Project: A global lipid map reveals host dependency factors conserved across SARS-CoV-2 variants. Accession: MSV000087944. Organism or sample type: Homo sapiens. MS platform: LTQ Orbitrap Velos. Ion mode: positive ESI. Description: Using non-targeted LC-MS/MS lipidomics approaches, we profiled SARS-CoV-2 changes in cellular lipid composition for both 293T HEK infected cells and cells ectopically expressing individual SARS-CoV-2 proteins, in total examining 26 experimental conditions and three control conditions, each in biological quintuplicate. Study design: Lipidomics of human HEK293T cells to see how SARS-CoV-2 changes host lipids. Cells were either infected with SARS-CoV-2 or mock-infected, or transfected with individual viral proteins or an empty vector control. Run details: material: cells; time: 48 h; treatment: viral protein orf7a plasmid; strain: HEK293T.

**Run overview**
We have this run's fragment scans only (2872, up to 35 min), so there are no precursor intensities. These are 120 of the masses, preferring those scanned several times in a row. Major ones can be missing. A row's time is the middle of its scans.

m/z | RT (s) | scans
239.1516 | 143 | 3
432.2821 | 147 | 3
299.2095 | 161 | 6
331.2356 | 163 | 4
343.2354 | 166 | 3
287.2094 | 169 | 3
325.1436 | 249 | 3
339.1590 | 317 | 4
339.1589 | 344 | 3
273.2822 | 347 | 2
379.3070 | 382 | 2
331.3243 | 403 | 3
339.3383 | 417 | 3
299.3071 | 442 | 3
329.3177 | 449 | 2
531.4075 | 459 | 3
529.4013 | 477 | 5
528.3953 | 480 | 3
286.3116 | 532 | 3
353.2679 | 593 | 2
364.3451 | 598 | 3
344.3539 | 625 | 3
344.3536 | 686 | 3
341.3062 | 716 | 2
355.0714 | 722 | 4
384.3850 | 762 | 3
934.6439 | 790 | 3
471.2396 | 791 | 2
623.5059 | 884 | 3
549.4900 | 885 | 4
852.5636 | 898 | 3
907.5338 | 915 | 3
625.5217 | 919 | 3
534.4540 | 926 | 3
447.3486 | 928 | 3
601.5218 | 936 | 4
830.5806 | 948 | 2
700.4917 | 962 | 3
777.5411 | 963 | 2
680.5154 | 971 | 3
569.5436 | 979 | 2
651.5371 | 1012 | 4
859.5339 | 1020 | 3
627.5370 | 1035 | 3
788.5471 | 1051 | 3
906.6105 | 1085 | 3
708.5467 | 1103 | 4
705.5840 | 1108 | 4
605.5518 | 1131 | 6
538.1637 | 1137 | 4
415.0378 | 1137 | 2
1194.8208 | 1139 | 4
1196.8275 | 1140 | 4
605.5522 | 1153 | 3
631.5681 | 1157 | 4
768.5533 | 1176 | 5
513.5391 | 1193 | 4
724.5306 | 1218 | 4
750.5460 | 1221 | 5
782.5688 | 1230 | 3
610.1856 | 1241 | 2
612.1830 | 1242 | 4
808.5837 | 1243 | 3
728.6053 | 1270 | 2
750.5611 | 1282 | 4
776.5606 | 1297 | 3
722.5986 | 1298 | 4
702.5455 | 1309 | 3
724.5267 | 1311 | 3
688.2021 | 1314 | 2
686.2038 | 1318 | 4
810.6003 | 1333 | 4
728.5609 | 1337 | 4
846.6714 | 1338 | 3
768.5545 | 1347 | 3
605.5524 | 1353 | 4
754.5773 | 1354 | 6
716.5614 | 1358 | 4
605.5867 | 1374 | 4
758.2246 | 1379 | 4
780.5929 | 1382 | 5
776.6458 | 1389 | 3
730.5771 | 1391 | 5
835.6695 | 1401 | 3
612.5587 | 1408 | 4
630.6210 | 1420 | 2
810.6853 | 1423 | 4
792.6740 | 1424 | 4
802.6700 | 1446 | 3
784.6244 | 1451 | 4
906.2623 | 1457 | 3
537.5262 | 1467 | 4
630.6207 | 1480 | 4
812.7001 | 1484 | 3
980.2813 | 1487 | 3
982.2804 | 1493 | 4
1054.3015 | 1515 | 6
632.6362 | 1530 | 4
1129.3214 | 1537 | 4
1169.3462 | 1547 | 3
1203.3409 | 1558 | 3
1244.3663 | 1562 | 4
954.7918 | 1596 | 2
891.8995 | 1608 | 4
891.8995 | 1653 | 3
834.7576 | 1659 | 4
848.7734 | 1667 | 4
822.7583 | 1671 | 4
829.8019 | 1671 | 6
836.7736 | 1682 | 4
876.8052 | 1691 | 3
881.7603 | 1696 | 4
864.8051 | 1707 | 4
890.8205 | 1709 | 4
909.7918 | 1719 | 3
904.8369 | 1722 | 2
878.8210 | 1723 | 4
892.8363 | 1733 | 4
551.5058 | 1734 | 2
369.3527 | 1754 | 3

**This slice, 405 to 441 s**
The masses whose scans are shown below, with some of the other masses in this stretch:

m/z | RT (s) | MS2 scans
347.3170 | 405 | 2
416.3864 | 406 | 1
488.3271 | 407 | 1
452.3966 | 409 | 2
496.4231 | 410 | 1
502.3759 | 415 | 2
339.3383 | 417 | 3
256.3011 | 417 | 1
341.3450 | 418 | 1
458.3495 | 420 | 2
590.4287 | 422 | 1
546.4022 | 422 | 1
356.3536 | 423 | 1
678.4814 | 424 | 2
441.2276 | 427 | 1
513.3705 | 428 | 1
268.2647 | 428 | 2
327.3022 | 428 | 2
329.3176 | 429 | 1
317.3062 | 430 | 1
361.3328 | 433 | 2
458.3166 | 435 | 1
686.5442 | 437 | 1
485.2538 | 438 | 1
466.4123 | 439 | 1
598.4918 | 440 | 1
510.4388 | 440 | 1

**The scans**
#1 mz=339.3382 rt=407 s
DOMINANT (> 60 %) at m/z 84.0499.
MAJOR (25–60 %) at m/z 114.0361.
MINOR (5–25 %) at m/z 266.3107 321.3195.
The ion is C21H43N2O+. A better scan would help confirm this. Some main peaks are unassigned, so the spectrum may be mixed.

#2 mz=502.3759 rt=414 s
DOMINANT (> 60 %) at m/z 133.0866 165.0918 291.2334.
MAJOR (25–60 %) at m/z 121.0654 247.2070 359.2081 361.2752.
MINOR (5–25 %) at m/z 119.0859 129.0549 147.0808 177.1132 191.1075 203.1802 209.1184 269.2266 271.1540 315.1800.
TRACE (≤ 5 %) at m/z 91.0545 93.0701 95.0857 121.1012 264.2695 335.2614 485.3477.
Assigned ions: 359.2081 C18H31O7+, 247.2070 C17H27O+, 165.0918 C10H13O2+, 121.0654 C8H9O+. Tentatively CCCCCCCCCc1ccc(OCCOCCOCCOCCOCCOCCO)cc1 or a related isomer (C27H48O7, [M+NH4]+).
Chance of each structure for C27H48O7 [M+NH4]+:
CCCCCCCCCc1ccc(OCCOCCOCCOCCOCCOCCO)cc1 (21%)
CCCCCCC(C)(C)c1ccc(OCCOCCOCCOCCOCCOCCO)cc1 (9%)
something else (70%)

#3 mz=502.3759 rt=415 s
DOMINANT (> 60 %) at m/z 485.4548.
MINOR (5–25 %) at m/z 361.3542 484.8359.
The ion is C27H52NO7+. A better scan would help confirm this. Some main peaks are unassigned, so the spectrum may be mixed.

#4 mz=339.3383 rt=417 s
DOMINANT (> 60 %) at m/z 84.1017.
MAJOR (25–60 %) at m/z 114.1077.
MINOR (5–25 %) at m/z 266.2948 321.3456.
Best ion formula, uncertain: C21H43N2O+. A better scan would help confirm this. Some main peaks are unassigned, so the spectrum may be mixed.

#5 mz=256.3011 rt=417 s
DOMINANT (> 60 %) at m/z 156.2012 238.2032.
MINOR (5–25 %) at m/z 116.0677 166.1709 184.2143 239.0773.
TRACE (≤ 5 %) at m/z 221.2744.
Best ion formula, uncertain: C17H38N+. Some main peaks are unassigned, so the spectrum may be mixed.

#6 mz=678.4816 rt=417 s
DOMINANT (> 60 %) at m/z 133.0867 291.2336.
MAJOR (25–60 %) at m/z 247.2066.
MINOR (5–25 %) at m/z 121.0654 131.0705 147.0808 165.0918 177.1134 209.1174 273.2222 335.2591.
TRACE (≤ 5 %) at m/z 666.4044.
Fragments: 291.2336 C19H31O2+, 133.0867 C6H13O3+. Tentatively CCCCCCCCCc1ccc(OCCOCCOCCOCCOCCOCCOCCOCCOCCOCCO)cc1 or a related isomer (C35H64O11, [M+NH4]+). Class: Phenol ethers.
Chance of each structure for C35H64O11 [M+NH4]+:
CCCCCCCCCc1ccc(OCCOCCOCCOCCOCCOCCOCCOCCOCCOCCO)cc1 (34%)
CC(C)CC(C)CC(C)c1ccc(OCCOCCOCCOCCOCCOCCOCCOCCOCCOCCO)cc1 (6%)
CCC(C)CCC(CC)c1ccc(OCCOCCOCCOCCOCCOCCOCCOCCOCCOCCO)cc1 (6%)
CCCCCCC(C)(C)c1ccc(OCCOCCOCCOCCOCCOCCOCCOCCOCCOCCO)cc1 (4%)
CC(C)CCCCCCc1ccc(OCCOCCOCCOCCOCCOCCOCCOCCOCCOCCO)cc1 (3%)
something else (47%)

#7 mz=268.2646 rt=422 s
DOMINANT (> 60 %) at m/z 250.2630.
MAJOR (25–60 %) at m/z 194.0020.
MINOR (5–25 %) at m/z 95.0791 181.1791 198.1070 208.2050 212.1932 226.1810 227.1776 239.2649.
Best ion formula, uncertain: C17H34NO+. A better scan would help confirm this. Some main peaks are unassigned, so the spectrum may be mixed.

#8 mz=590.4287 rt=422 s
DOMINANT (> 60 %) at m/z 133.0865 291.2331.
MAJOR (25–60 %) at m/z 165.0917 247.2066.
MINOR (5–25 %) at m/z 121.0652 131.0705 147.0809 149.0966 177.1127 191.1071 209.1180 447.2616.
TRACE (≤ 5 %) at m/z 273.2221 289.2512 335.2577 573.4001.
Fragments: 291.2331 C19H31O2+, 247.2066 C17H27O+, 165.0917 C10H13O2+. Tentatively CCCCCCCCCc1ccc(OCCOCCOCCOCCOCCOCCOCCOCCO)cc1 or a related isomer (C31H56O9, [M+NH4]+).
Chance of each structure for C31H56O9 [M+NH4]+:
CCCCCCCCCc1ccc(OCCOCCOCCOCCOCCOCCOCCOCCO)cc1 (29%)
CCC(C)CCC(CC)c1ccc(OCCOCCOCCOCCOCCOCCOCCOCCO)cc1 (4%)
CCCCCCC(C)(C)c1ccc(OCCOCCOCCOCCOCCOCCOCCOCCO)cc1 (4%)
CCCCC(CCCC)c1ccc(OCCOCCOCCOCCOCCOCCOCCOCCO)cc1 (3%)
something else (60%)

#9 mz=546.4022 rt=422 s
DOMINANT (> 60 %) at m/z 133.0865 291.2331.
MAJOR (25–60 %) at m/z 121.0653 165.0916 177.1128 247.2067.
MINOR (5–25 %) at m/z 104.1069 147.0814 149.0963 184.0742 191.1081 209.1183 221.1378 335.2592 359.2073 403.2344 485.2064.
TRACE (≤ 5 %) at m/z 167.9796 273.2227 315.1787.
Fragment formulas: 291.2331 C19H31O2+, 247.2067 C17H27O+, 165.0916 C10H13O2+, 121.0653 C8H9O+. Tentatively CCCCCCCCCc1ccc(OCCOCCOCCOCCOCCOCCOCCO)cc1 or a related isomer (C29H52O8, [M+NH4]+).
Chance of each structure for C29H52O8 [M+NH4]+:
CCCCCCCCCc1ccc(OCCOCCOCCOCCOCCOCCOCCO)cc1 (21%)
CCCCCCC(C)(C)c1ccc(OCCOCCOCCOCCOCCOCCOCCO)cc1 (17%)
something else (62%)

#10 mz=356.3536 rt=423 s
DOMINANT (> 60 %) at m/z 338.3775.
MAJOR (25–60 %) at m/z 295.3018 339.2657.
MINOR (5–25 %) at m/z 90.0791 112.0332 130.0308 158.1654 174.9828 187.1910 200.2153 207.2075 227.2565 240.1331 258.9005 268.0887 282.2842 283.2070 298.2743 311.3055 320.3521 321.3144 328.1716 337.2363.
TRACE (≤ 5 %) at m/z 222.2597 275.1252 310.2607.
Assigned ions: 298.2743 C18H36NO2+, 295.3018 C20H39O+. Best ion formula, uncertain: C22H46NO2+. Some main peaks are unassigned, so the spectrum may be mixed.

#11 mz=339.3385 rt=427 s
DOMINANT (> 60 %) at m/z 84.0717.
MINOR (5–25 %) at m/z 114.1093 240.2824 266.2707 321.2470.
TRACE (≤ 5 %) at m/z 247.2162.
Best ion formula, uncertain: C21H43N2O+. A better scan would help confirm this. Some main peaks are unassigned, so the spectrum may be mixed.

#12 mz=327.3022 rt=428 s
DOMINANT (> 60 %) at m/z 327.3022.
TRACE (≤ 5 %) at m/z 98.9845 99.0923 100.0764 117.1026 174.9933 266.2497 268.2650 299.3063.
Losses from the precursor: CO to 299.3063. Assigned ions: 117.1026 C5H13N2O+, 99.0923 C5H11N2+. Likely formula C19H38N2O2 ([M+H]+, ion C19H39N2O2+).
Chance of each structure for C19H38N2O2 [M+H]+:
CCCCCCCCCCCCCC(=O)NCCCCNC=O (in silico) (7%)
CCCCCCCCCCCCCC(=O)NCCCNC(C)=O (in silico) (3%)
CCCCCCCCCCCCCC(=O)NCCCN(C)C=O (in silico) (3%)
something else (87%)

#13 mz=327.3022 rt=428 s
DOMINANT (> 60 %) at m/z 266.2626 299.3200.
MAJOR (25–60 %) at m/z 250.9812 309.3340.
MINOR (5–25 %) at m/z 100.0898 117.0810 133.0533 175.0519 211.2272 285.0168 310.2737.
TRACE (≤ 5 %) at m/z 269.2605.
Best ion formula, uncertain: C19H39N2O2+. A better scan would help confirm this. Some main peaks are unassigned, so the spectrum may be mixed.

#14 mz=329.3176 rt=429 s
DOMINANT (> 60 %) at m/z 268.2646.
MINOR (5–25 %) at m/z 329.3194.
The ion is C19H41N2O2+. A better scan would help confirm this.
Chance of each structure for C19H40N2O2 [M+H]+:
N,N-dimethyl-3-(tetradecanoylamino)propan-1-amine oxide, CCCCCCCCCCCCCC(=O)NCCC[N+](C)(C)[O-] (25%)
N-[2-(2-hydroxyethylamino)ethyl]pentadecanamide, CCCCCCCCCCCCCCC(=O)NCCNCCO (3%)
something else (72%)

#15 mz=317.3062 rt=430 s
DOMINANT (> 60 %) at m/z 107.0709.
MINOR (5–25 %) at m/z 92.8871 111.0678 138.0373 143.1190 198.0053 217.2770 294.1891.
Best ion formula, uncertain: C19H41O3+.
Chance of each structure for C19H40O3 [M+H]+:
2-methoxy-3-pentadecoxypropan-1-ol, CCCCCCCCCCCCCCCOCC(CO)OC (12%)
something else (88%)

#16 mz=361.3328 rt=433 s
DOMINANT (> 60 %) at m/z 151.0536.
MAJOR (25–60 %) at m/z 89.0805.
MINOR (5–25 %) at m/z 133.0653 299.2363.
The ion is C21H45O4+. A better scan would help confirm this.

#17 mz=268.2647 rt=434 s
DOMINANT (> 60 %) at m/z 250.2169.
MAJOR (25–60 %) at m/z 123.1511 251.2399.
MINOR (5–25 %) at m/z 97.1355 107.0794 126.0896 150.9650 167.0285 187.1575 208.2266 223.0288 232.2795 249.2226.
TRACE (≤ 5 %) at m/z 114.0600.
Best ion formula, uncertain: C17H34NO+. A better scan would help confirm this. Some main peaks are unassigned, so the spectrum may be mixed.

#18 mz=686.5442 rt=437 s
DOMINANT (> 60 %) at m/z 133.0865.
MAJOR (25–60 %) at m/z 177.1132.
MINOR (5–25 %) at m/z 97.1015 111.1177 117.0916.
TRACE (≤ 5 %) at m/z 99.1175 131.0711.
Tentatively CCCCCCCCCCCCCCCOCCOCCOCCOCCOCCOCCOCCOCCOCCOCCO or a related isomer (C35H72O11, [M+NH4]+). Class: Organooxygen compounds.
Chance of each structure for C35H72O11 [M+NH4]+:
CCCCCCCCCCCCCCCOCCOCCOCCOCCOCCOCCOCCOCCOCCOCCO (32%)
something else (68%)

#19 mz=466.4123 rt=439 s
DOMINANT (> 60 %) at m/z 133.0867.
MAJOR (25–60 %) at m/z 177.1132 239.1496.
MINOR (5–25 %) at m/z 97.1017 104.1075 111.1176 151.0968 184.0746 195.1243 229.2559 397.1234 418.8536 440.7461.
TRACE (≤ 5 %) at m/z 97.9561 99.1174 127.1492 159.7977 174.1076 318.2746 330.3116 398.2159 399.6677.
Peaks explained: 239.1496 C10H23O6+, 195.1243 C8H19O5+, 97.1017 C7H13+. Tentatively CCCCCCCCCCCCCCCOCCOCCOCCOCCOCCO or a related isomer (C25H52O6, [M+NH4]+). Class: Organooxygen compounds.

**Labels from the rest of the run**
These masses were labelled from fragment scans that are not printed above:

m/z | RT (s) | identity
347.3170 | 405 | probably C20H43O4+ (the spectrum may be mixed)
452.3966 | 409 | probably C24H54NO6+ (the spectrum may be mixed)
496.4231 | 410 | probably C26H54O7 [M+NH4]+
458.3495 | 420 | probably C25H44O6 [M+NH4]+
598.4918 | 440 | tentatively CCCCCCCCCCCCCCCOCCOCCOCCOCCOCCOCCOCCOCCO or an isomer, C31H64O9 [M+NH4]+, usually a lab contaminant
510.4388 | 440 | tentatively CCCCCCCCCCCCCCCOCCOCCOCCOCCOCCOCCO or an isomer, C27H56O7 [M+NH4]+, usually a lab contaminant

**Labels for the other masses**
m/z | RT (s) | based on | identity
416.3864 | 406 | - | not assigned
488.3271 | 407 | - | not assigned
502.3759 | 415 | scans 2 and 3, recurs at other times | tentatively CCCCCCCCCc1ccc(OCCOCCOCCOCCOCCOCCO)cc1 or an isomer, C27H48O7 [M+NH4]+, usually a lab contaminant (perhaps background, or a peak's tail)
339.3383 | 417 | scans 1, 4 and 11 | probably C21H43N2O+ (the spectrum may be mixed)
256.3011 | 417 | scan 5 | tentatively C17H38N+ (the spectrum may be mixed)
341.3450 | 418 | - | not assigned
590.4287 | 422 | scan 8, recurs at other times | tentatively CCCCCCCCCc1ccc(OCCOCCOCCOCCOCCOCCOCCOCCO)cc1 or an isomer, C31H56O9 [M+NH4]+, usually a lab contaminant (perhaps background, or a peak's tail)
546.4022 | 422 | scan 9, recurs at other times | tentatively CCCCCCCCCc1ccc(OCCOCCOCCOCCOCCOCCOCCO)cc1 or an isomer, C29H52O8 [M+NH4]+, usually a lab contaminant (perhaps background, or a peak's tail)
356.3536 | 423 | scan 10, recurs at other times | tentatively C22H46NO2+ (the spectrum may be mixed) (perhaps background, or a peak's tail)
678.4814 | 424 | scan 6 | tentatively CCCCCCCCCc1ccc(OCCOCCOCCOCCOCCOCCOCCOCCOCCOCCO)cc1 or an isomer, C35H64O11 [M+NH4]+, usually a lab contaminant
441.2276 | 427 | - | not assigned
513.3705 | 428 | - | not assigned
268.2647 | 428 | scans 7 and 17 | tentatively C17H34NO+ (the spectrum may be mixed)
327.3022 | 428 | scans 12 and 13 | probably C19H38N2O2 [M+H]+
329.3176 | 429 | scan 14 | probably C19H41N2O2+
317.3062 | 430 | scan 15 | tentatively C19H41O3+
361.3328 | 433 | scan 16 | probably C21H45O4+
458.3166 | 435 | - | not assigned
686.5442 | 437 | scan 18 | tentatively CCCCCCCCCCCCCCCOCCOCCOCCOCCOCCOCCOCCOCCOCCOCCO or an isomer, C35H72O11 [M+NH4]+, usually a lab contaminant
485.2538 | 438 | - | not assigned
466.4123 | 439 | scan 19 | tentatively CCCCCCCCCCCCCCCOCCOCCOCCOCCOCCO or an isomer, C25H52O6 [M+NH4]+, usually a lab contaminant